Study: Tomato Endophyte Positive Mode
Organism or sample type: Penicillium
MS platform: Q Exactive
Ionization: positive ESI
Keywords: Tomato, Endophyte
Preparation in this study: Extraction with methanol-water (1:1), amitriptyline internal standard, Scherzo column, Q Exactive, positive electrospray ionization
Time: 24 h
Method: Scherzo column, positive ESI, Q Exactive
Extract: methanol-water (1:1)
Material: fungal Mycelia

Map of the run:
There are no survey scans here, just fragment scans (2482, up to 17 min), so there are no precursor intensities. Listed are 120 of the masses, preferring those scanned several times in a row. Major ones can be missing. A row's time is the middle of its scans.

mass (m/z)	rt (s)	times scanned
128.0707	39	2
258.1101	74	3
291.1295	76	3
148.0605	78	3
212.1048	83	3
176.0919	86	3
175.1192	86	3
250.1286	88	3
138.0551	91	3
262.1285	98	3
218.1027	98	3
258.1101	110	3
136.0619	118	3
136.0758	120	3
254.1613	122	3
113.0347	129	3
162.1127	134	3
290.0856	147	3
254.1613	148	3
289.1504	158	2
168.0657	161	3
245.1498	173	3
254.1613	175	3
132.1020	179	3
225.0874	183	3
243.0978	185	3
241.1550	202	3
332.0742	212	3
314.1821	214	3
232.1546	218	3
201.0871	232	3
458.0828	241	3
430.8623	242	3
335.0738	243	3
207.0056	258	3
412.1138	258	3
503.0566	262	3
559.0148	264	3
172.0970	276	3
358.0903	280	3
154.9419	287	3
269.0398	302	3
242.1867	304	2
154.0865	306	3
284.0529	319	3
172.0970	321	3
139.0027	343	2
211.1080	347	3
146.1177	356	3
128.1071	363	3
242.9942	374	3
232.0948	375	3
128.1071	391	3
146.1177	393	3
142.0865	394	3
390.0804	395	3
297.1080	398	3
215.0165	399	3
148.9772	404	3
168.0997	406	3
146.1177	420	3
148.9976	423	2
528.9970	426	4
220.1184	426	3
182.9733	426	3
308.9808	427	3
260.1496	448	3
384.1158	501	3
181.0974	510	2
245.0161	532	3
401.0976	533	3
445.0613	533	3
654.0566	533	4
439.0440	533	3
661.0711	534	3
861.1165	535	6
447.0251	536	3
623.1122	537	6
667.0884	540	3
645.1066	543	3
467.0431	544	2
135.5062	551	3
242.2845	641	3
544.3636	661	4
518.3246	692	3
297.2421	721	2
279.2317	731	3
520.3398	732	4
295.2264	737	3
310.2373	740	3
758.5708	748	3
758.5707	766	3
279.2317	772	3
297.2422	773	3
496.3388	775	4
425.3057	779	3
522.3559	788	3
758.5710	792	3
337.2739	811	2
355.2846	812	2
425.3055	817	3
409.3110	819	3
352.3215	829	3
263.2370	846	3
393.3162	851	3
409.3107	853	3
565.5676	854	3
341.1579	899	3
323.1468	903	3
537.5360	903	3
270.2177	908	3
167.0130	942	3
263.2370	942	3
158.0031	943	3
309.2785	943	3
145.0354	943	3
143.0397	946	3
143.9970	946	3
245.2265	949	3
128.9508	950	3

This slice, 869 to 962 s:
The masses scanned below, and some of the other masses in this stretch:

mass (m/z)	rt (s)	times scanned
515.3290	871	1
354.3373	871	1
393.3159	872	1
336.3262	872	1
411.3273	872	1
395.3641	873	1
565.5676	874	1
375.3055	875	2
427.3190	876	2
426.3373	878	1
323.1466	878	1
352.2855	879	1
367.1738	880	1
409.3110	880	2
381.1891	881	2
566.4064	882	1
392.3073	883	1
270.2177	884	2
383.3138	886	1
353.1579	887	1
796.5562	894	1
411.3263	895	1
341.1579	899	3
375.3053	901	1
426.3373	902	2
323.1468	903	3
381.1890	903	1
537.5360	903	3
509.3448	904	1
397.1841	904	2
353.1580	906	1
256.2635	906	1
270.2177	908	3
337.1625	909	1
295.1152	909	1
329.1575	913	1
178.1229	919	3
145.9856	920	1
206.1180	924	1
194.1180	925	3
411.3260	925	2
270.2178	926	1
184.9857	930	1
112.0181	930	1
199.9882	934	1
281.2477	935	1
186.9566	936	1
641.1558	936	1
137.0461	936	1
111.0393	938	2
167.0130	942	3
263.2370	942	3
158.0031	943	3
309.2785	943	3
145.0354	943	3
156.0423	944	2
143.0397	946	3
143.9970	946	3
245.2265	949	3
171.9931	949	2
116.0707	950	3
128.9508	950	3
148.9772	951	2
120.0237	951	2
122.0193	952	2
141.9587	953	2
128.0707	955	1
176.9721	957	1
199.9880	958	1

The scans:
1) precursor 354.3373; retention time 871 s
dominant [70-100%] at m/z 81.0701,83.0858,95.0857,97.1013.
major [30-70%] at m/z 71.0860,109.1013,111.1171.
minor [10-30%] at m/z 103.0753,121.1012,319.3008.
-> Composition C22H44NO2+; not identified further. Confidence 0.96.
Assigned peaks: 319.3008: C22H39O+; 121.1012: C9H13+; 111.1171: C8H15+; 109.1013: C8H13+; 103.0753: C5H11O2+; 97.1013: C7H13+; 95.0857: C7H11+; 83.0858: C6H11+; 81.0701: C6H9+; 71.0860: C5H11+

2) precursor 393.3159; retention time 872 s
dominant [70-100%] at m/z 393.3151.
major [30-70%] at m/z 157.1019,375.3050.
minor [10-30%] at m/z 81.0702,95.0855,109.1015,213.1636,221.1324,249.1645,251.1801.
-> Composition C28H41O+; not identified further. Confidence 0.99.
Assigned peaks: 393.3151: C28H41O+ precursor; 375.3050: C28H39+; 251.1801: C19H23+; 249.1645: C19H21+; 221.1324: C17H17+; 213.1636: C16H21+; 157.1019: C12H13+; 109.1015: C8H13+; 95.0855: C7H11+; 81.0702: C6H9+

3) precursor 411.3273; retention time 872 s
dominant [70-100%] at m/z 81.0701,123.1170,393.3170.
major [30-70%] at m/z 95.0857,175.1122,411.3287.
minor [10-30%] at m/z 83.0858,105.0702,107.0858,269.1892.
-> Composition C28H43O2+; not identified further. Confidence 1.00. Class: Steroids and steroid derivatives.
Assigned peaks: 411.3287: C28H43O2+ precursor; 393.3170: C28H41O+; 269.1892: C19H25O+; 175.1122: C12H15O+; 123.1170: C9H15+; 107.0858: C8H11+; 105.0702: C8H9+; 95.0857: C7H11+; 83.0858: C6H11+; 81.0701: C6H9+

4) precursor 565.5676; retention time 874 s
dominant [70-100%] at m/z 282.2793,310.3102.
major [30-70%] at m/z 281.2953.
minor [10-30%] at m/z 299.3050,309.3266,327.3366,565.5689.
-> [M+H]+ of C36H72N2O2; probably N-[2-(hexadecanoylamino)ethyl]octadecanamide, CCCCCCCCCCCCCCCCCC(=O)NCCNC(=O)CCCCCCCCCCCCCCC or a near isomer. Confidence 0.73. Class: Fatty Acyls.
Assigned peaks: 565.5689: C36H73N2O2+ precursor; 327.3366: C20H43N2O+; 310.3102: C20H40NO+; 309.3266: C20H41N2+; 299.3050: C18H39N2O+; 282.2793: C18H36NO+; 281.2953: C18H37N2+

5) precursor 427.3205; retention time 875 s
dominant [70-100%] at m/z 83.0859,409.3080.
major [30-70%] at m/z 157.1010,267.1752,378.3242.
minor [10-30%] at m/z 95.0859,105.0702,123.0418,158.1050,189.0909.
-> Best ion formula, uncertain: C28H43O3+. Confidence 0.71.
Assigned peaks: 267.1752: C19H23O+; 189.0909: C12H13O2+; 157.1010: C12H13+; 105.0702: C8H9+; 95.0859: C7H11+; 83.0859: C6H11+

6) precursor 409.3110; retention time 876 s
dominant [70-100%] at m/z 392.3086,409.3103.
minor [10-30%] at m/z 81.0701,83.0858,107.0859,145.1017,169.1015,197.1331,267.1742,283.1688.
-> Composition C28H41O2+; not identified further. Confidence 0.94.
Assigned peaks: 409.3103: C28H41O2+ precursor; 392.3086: C28H40O+•; 283.1688: C19H23O2+; 267.1742: C19H23O+; 197.1331: C15H17+; 169.1015: C13H13+; 145.1017: C11H13+; 107.0859: C8H11+; 83.0858: C6H11+; 81.0701: C6H9+

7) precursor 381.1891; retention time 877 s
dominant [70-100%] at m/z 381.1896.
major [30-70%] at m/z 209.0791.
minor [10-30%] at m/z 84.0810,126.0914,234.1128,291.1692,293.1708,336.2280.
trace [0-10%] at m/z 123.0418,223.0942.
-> Low-mass fragments fit 126.0914 C7H12NO+, 84.0810 C5H10N+.

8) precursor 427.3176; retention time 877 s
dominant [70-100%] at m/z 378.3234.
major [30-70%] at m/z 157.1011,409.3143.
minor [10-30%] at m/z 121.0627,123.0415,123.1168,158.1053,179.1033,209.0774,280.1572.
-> Low-mass fragments fit 157.1011 C12H13+, 123.1168 C9H15+.

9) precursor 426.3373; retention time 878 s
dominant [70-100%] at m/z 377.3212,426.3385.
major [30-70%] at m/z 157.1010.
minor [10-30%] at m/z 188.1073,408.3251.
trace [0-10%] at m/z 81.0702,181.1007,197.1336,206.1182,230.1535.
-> Best ion formula, uncertain: C28H44NO2+. Confidence 0.87.
Assigned peaks: 426.3385: C28H44NO2+ precursor; 408.3251: C28H42NO+; 230.1535: C15H20NO+; 206.1182: C12H16NO2+; 197.1336: C15H17+; 188.1073: C12H14NO+; 181.1007: C14H13+; 157.1010: C12H13+; 81.0702: C6H9+

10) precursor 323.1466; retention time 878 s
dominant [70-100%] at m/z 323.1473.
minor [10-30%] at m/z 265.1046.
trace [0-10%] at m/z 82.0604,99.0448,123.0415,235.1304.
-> Composition C15H24NaO6+; not identified further. Confidence 0.90.
Assigned peaks: 323.1473: C15H24NaO6+ precursor; 265.1046: C12H18NaO5+; 235.1304: C12H20NaO3+; 123.0415: C5H8NaO2+; 99.0448: C5H7O2+

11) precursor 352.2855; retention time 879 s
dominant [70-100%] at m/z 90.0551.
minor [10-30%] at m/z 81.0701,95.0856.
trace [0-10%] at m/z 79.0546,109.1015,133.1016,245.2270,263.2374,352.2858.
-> C21H37NO3, seen as [M+H]+: FA 18:2 amide of alanine. Double-bond position and branching are not determined. Belongs to N-acyl amide.
Assigned peaks: 352.2858: C21H38NO3+ precursor; 263.2374: C18H31O+; 245.2270: C18H29+; 133.1016: C10H13+; 109.1015: C8H13+; 95.0856: C7H11+; 90.0551: C3H8NO2+; 81.0701: C6H9+; 79.0546: C6H7+

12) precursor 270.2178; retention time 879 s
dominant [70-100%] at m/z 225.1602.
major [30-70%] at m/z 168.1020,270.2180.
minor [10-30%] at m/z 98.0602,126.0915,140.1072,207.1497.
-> Likely formula C14H27N3O2 ([M+H]+, ion C14H28N3O2+). Confidence 0.90.
Assigned peaks: 270.2180: C14H28N3O2+ precursor; 225.1602: C12H21N2O2+; 207.1497: C12H19N2O+; 168.1020: C9H14NO2+; 140.1072: C8H14NO+; 126.0915: C7H12NO+; 98.0602: C5H8NO+

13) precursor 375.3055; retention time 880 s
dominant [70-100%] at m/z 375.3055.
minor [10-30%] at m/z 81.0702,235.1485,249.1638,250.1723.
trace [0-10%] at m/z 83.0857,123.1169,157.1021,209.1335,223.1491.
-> Composition C28H39+; not identified further. Confidence 0.95.
Assigned peaks: 375.3055: C28H39+ precursor; 250.1723: C19H22+•; 249.1638: C19H21+; 235.1485: C18H19+; 223.1491: C17H19+; 209.1335: C16H17+; 157.1021: C12H13+; 123.1169: C9H15+; 83.0857: C6H11+; 81.0702: C6H9+

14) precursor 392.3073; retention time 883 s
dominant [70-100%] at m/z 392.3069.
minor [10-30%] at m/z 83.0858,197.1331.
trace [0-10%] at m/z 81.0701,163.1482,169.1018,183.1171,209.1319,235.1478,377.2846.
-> Low-mass fragments fit 169.1018 C13H13+, 163.1482 C12H19+, 83.0858 C6H11+, 81.0701 C6H9+. Tentative formulas, best first: C26H38N3+, score 0.28.

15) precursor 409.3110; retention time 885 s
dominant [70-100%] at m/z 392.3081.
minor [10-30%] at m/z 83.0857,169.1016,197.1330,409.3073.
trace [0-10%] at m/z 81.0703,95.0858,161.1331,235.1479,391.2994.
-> Likely formula C28H40O2 ([M+H]+, ion C28H41O2+). Confidence 0.77.
Assigned peaks: 409.3073: C28H41O2+ precursor; 392.3081: C28H40O+•; 391.2994: C28H39O+; 235.1479: C18H19+; 197.1330: C15H17+; 169.1016: C13H13+; 161.1331: C12H17+; 95.0858: C7H11+; 83.0857: C6H11+; 81.0703: C6H9+
Candidates for C28H40O2 [M+H]+, with the chance of each: Tricholimbrin C, Cc1c2c(cc3c1CCC1(C)C3C(=O)CC1C(C)C=CC(C)C(C)C)CCC(O)C2 0.19; gymnasterone C, CC(C)C(C)C=CC(C)C1CC(=O)C2=C3C=CC4=CC(O)CCC4(C)C3CCC21C 0.13; something else 0.68

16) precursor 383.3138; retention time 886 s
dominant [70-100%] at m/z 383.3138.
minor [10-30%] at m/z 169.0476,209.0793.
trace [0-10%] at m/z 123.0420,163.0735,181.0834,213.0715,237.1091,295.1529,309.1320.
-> Composition C21H44NaO4+; not identified further. Another ion of the same compound would help confirm this.

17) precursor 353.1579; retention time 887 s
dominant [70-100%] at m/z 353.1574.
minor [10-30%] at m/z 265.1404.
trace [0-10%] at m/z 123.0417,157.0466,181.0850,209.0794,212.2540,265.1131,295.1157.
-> Likely formula C16H26O7 ([M+Na]+, ion C16H26NaO7+). A better scan would help confirm this. Confidence 0.74.
Assigned peaks: 353.1574: C16H26NaO7+ precursor; 295.1157: C13H20NaO6+; 265.1404: C13H22NaO4+; 209.0794: C9H14NaO4+; 157.0466: C5H10NaO4+; 123.0417: C5H8NaO2+

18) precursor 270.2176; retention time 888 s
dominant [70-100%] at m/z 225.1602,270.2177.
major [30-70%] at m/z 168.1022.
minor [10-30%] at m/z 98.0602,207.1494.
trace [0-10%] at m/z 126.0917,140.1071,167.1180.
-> Likely formula C14H27N3O2 ([M+H]+, ion C14H28N3O2+). Confidence 0.90.
Assigned peaks: 270.2177: C14H28N3O2+ precursor; 225.1602: C12H21N2O2+; 207.1494: C12H19N2O+; 168.1022: C9H14NO2+; 167.1180: C9H15N2O+; 140.1071: C8H14NO+; 126.0917: C7H12NO+; 98.0602: C5H8NO+

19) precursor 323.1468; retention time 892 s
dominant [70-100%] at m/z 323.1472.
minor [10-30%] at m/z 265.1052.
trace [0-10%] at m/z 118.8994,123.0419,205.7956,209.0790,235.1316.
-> Likely formula C15H24O6 ([M+Na]+, ion C15H24NaO6+). Confidence 0.95.
Assigned peaks: 323.1472: C15H24NaO6+ precursor; 265.1052: C12H18NaO5+; 235.1316: C12H20NaO3+; 209.0790: C9H14NaO4+; 123.0419: C5H8NaO2+
Candidates for C15H24O6 [M+Na]+, with the chance of each: C=CCOC1C(C2COC(C)(C)O2)OC2OC(C)(C)OC21 0.06; C=CCC1(O)C(C2COC(C)(C)O2)OC2OC(C)(C)OC21 0.06; C=CC1(O)C2OC(C)(C)OC2OC1(C)C1COC(C)(C)O1 0.03; something else 0.85

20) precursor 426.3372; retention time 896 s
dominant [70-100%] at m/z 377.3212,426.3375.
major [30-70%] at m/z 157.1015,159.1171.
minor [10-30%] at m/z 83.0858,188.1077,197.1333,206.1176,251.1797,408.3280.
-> Composition C28H44NO2+; not identified further. Confidence 0.99.
Assigned peaks: 426.3375: C28H44NO2+ precursor; 408.3280: C28H42NO+; 251.1797: C19H23+; 206.1176: C12H16NO2+; 197.1333: C15H17+; 188.1077: C12H14NO+; 159.1171: C12H15+; 157.1015: C12H13+; 83.0858: C6H11+

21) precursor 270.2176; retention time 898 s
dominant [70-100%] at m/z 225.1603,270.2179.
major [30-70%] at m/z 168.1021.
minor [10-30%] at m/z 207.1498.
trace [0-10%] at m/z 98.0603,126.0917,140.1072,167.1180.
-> Likely formula C14H27N3O2 ([M+H]+, ion C14H28N3O2+). Confidence 0.90.
Assigned peaks: 270.2179: C14H28N3O2+ precursor; 225.1603: C12H21N2O2+; 207.1498: C12H19N2O+; 168.1021: C9H14NO2+; 167.1180: C9H15N2O+; 140.1072: C8H14NO+; 126.0917: C7H12NO+; 98.0603: C5H8NO+

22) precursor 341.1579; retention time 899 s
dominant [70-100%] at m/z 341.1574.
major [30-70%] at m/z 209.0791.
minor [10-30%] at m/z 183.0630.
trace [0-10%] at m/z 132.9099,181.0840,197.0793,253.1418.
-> Best ion formula, uncertain: C15H26NaO7+. Confidence 0.60.
Assigned peaks: 341.1574: C15H26NaO7+ precursor; 253.1418: C12H22NaO4+; 209.0791: C9H14NaO4+; 197.0793: C8H14NaO4+; 183.0630: C7H12NaO4+; 181.0840: C8H14NaO3+

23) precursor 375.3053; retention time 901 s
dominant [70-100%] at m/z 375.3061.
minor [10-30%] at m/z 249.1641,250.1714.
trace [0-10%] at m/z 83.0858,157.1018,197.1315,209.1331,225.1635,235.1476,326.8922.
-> Best ion formula, uncertain: C28H39+. Confidence 0.77.
Assigned peaks: 375.3061: C28H39+ precursor; 250.1714: C19H22+•; 249.1641: C19H21+; 235.1476: C18H19+; 225.1635: C17H21+; 209.1331: C16H17+; 157.1018: C12H13+; 83.0858: C6H11+

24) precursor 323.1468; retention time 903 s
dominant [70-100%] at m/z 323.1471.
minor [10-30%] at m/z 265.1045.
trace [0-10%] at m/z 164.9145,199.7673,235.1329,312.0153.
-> Best ion formula, uncertain: C15H24NaO6+. Confidence 0.88.
Assigned peaks: 323.1471: C15H24NaO6+ precursor; 265.1045: C12H18NaO5+; 235.1329: C14H19O3+

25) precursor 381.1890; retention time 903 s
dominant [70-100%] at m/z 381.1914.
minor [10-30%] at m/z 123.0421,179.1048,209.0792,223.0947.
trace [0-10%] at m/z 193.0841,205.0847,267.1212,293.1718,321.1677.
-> Losses from the precursor: C2H4O2 to 321.1677. Tentative formulas, best first: C18H30NaO7+, score 0.46.

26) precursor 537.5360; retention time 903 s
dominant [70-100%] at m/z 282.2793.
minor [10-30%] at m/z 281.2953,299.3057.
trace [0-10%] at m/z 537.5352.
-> [M+H]+ of C34H68N2O2; probably N-[2-(hexadecanoylamino)ethyl]hexadecanamide, CCCCCCCCCCCCCCCC(=O)NCCNC(=O)CCCCCCCCCCCCCCC or a near isomer. Confidence 0.73. Class: Fatty Acyls.
Assigned peaks: 537.5352: C34H69N2O2+ precursor; 299.3057: C18H39N2O+; 282.2793: C18H36NO+; 281.2953: C18H37N2+

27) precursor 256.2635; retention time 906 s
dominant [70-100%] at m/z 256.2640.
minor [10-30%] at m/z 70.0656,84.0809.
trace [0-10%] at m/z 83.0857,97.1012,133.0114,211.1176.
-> Likely formula C16H33NO ([M+H]+, ion C16H34NO+). Confidence 0.77.
Assigned peaks: 256.2640: C16H34NO+ precursor; 97.1012: C7H13+; 84.0809: C5H10N+; 83.0857: C6H11+; 70.0656: C4H8N+

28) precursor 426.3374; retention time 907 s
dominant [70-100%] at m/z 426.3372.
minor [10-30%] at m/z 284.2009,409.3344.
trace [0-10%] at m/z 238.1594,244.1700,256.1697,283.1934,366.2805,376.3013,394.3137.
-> Composition C28H44NO2+; not identified further. Confidence 0.96.
Assigned peaks: 426.3372: C28H44NO2+ precursor; 409.3344: C28H43NO+•; 376.3013: C27H38N+; 366.2805: C25H36NO+; 284.2009: C19H26NO+; 283.1934: C19H25NO+•; 256.1697: C17H22NO+; 244.1700: C16H22NO+; 238.1594: C17H20N+

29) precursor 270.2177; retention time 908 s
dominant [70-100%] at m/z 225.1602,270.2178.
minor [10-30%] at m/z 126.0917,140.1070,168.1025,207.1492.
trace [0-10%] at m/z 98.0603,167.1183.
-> Likely formula C14H27N3O2 ([M+H]+, ion C14H28N3O2+). Confidence 0.90.
Assigned peaks: 270.2178: C14H28N3O2+ precursor; 225.1602: C12H21N2O2+; 207.1492: C12H19N2O+; 168.1025: C9H14NO2+; 167.1183: C9H15N2O+; 140.1070: C8H14NO+; 126.0917: C7H12NO+; 98.0603: C5H8NO+

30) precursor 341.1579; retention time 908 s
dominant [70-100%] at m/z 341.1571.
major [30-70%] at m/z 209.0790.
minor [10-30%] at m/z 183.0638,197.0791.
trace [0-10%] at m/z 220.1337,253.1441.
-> Best ion formula, uncertain: C15H26NaO7+. Confidence 0.59.
Assigned peaks: 341.1571: C15H26NaO7+ precursor; 253.1441: C14H21O4+; 209.0790: C9H14NaO4+; 197.0791: C8H14NaO4+; 183.0638: C7H12NaO4+

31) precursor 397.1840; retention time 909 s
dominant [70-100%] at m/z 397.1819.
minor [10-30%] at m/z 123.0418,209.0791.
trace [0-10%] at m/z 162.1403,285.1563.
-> Likely formula C18H30O8 ([M+Na]+, ion C18H30NaO8+). A better scan would help confirm this. Confidence 0.74.
Assigned peaks: 397.1819: C18H30NaO8+ precursor; 209.0791: C9H14NaO4+; 162.1403: C12H18+•; 123.0418: C5H8NaO2+

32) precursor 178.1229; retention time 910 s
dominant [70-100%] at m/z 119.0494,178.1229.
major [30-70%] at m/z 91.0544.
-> Composition C11H16NO+; not identified further. Confidence 1.00.
Assigned peaks: 178.1229: C11H16NO+ precursor; 119.0494: C8H7O+; 91.0544: C7H7+
Candidates for C11H16NO [M]+, with the chance of each: trimethyl(phenacyl)azanium, C[N+](C)(C)CC(=O)c1ccccc1 0.28; (2-formylphenyl)methyl-trimethylazanium, C[N+](C)(C)Cc1ccccc1C=O 0.18; [(E)-2-(4-hydroxyphenyl)ethenyl]-trimethylazanium, C[N+](C)(C)C=Cc1ccc(O)cc1 0.13; trimethyl-(4-methylbenzoyl)azanium, Cc1ccc(C(=O)[N+](C)(C)C)cc1 0.05; something else 0.36

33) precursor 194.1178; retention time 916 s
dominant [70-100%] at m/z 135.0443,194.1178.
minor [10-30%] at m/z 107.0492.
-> Composition C11H16NO2+; not identified further. Confidence 1.00.
Assigned peaks: 194.1178: C11H16NO2+ precursor; 135.0443: C8H7O2+; 107.0492: C7H7O+

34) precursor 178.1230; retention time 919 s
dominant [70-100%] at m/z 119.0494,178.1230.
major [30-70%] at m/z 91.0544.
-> Composition C11H16NO+; not identified further. Confidence 1.00.
Assigned peaks: 178.1230: C11H16NO+ precursor; 119.0494: C8H7O+; 91.0544: C7H7+
Candidates for C11H16NO [M]+, with the chance of each: trimethyl(phenacyl)azanium, C[N+](C)(C)CC(=O)c1ccccc1 0.28; (2-formylphenyl)methyl-trimethylazanium, C[N+](C)(C)Cc1ccccc1C=O 0.18; [(E)-2-(4-hydroxyphenyl)ethenyl]-trimethylazanium, C[N+](C)(C)C=Cc1ccc(O)cc1 0.13; trimethyl-(4-methylbenzoyl)azanium, Cc1ccc(C(=O)[N+](C)(C)C)cc1 0.05; something else 0.36

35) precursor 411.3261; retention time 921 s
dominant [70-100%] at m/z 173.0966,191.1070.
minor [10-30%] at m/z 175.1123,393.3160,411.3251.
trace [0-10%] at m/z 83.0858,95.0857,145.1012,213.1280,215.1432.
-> Composition C28H43O2+; not identified further. Confidence 1.00. Class: Steroids and steroid derivatives.
Assigned peaks: 411.3251: C28H43O2+ precursor; 393.3160: C28H41O+; 215.1432: C15H19O+; 213.1280: C15H17O+; 191.1070: C12H15O2+; 175.1123: C12H15O+; 173.0966: C12H13O+; 145.1012: C11H13+; 95.0857: C7H11+; 83.0858: C6H11+

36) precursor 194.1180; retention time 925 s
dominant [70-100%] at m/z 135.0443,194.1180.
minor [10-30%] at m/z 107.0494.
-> Composition C11H16NO2+; not identified further. Confidence 0.99.
Assigned peaks: 194.1180: C11H16NO2+ precursor; 135.0443: C8H7O2+; 107.0494: C7H7O+

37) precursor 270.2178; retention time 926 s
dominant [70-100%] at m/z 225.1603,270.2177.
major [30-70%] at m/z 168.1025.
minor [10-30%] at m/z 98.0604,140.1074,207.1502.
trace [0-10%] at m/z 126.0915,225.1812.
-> Likely formula C14H27N3O2 ([M+H]+, ion C14H28N3O2+). Confidence 0.90.
Assigned peaks: 270.2177: C14H28N3O2+ precursor; 225.1603: C12H21N2O2+; 207.1502: C12H19N2O+; 168.1025: C9H14NO2+; 140.1074: C8H14NO+; 126.0915: C7H12NO+; 98.0604: C5H8NO+

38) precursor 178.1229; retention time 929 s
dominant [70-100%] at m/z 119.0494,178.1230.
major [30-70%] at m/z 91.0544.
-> Composition C11H16NO+; not identified further. Confidence 1.00.
Assigned peaks: 178.1230: C11H16NO+ precursor; 119.0494: C8H7O+; 91.0544: C7H7+
Candidates for C11H16NO [M]+, with the chance of each: trimethyl(phenacyl)azanium, C[N+](C)(C)CC(=O)c1ccccc1 0.28; (2-formylphenyl)methyl-trimethylazanium, C[N+](C)(C)Cc1ccccc1C=O 0.18; [(E)-2-(4-hydroxyphenyl)ethenyl]-trimethylazanium, C[N+](C)(C)C=Cc1ccc(O)cc1 0.13; trimethyl-(4-methylbenzoyl)azanium, Cc1ccc(C(=O)[N+](C)(C)C)cc1 0.05; something else 0.36

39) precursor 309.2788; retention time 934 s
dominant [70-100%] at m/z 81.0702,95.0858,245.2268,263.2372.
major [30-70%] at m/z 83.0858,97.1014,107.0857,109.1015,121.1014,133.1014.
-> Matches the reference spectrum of FA 18:2 ethyl ester: C20H36O2, ion [M+H]+. Class: fatty acid ester.
Assigned peaks: 263.2372: C18H31O+; 245.2268: C18H29+; 133.1014: C10H13+; 121.1014: C9H13+; 109.1015: C8H13+; 107.0857: C8H11+; 97.1014: C7H13+; 95.0858: C7H11+; 83.0858: C6H11+; 81.0702: C6H9+

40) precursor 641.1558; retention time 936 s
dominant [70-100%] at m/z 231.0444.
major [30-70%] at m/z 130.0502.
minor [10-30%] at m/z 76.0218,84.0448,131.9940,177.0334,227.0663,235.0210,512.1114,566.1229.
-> Losses from the precursor: C2H5NO2 to 566.1229, C5H7NO3 to 512.1114. Low-mass fragments fit 130.0502 C5H8NO3+, 84.0448 C4H6NO+.

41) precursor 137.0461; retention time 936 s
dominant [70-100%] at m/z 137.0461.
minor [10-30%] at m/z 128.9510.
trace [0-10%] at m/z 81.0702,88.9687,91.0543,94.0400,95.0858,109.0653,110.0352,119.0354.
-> Composition C5H5N4O+; not identified further.

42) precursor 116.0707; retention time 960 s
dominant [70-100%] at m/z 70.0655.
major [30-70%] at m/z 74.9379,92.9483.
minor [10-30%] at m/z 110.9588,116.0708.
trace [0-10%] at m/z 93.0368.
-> [M+H]+ of C5H9NO2; probably Proline, O=C(O)C1CCCN1 or a near isomer. Confidence 0.87. Class: Carboxylic acids and derivatives.
Assigned peaks: 116.0708: C5H10NO2+ precursor; 70.0655: C4H8N+
Candidates for C5H9NO2 [M+H]+, with the chance of each: Proline, O=C(O)C1CCCN1 0.48; something else 0.52

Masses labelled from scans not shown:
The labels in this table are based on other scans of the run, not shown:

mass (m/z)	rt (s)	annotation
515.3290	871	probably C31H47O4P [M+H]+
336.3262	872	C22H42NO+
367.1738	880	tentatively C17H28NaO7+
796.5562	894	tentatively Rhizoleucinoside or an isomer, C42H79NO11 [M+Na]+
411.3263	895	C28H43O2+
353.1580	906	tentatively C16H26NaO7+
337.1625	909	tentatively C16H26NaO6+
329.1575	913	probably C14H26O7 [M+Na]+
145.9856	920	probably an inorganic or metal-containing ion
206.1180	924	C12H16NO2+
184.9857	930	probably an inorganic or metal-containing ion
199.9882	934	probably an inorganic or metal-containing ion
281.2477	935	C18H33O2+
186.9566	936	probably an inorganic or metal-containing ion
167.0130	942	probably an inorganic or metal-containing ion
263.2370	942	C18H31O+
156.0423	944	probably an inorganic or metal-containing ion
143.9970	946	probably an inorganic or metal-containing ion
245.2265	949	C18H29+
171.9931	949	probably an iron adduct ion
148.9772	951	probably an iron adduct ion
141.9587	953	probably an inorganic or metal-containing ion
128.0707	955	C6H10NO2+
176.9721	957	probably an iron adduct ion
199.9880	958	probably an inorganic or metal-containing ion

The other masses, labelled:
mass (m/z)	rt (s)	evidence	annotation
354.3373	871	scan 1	C22H44NO2+
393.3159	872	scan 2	C28H41O+
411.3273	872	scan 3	C28H43O2+
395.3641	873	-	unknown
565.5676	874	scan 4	likely N-[2-(hexadecanoylamino)ethyl]octadecanamide or an isomer, C36H72N2O2 [M+H]+, usually a lab contaminant
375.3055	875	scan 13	C28H39+
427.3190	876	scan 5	tentatively C28H43O3+
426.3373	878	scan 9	tentatively C28H44NO2+
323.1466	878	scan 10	C15H24NaO6+
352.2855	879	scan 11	putatively FA 18:2 amide of alanine, C21H37NO3 [M+H]+
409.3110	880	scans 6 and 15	probably C28H40O2 [M+H]+
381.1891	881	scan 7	unknown
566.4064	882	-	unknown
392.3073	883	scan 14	unknown
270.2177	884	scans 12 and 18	probably C14H27N3O2 [M+H]+
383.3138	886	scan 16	probably C21H44NaO4+
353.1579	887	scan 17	probably C16H26O7 [M+Na]+
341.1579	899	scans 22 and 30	tentatively C15H26NaO7+
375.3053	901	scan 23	tentatively C28H39+
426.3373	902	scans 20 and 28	C28H44NO2+
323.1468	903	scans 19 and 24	probably C15H24O6 [M+Na]+
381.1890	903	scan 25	unknown
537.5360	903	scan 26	likely N-[2-(hexadecanoylamino)ethyl]hexadecanamide or an isomer, C34H68N2O2 [M+H]+, usually a lab contaminant
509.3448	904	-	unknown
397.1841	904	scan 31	probably C18H30O8 [M+Na]+
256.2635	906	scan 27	probably C16H33NO [M+H]+
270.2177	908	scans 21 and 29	probably C14H27N3O2 [M+H]+
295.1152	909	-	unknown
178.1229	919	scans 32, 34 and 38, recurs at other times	C11H16NO+ (perhaps background, or a peak's tail)
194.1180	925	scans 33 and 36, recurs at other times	C11H16NO2+ (perhaps background, or a peak's tail)
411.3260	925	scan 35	C28H43O2+
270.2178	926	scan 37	probably C14H27N3O2 [M+H]+
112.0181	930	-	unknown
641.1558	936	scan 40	unknown
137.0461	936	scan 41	probably C5H5N4O+
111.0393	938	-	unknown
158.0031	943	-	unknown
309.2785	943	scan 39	putatively FA 18:2 ethyl ester, C20H36O2 [M+H]+
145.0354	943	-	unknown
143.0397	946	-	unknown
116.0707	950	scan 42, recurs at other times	likely Proline or an isomer, C5H9NO2 [M+H]+ (perhaps background, or a peak's tail)
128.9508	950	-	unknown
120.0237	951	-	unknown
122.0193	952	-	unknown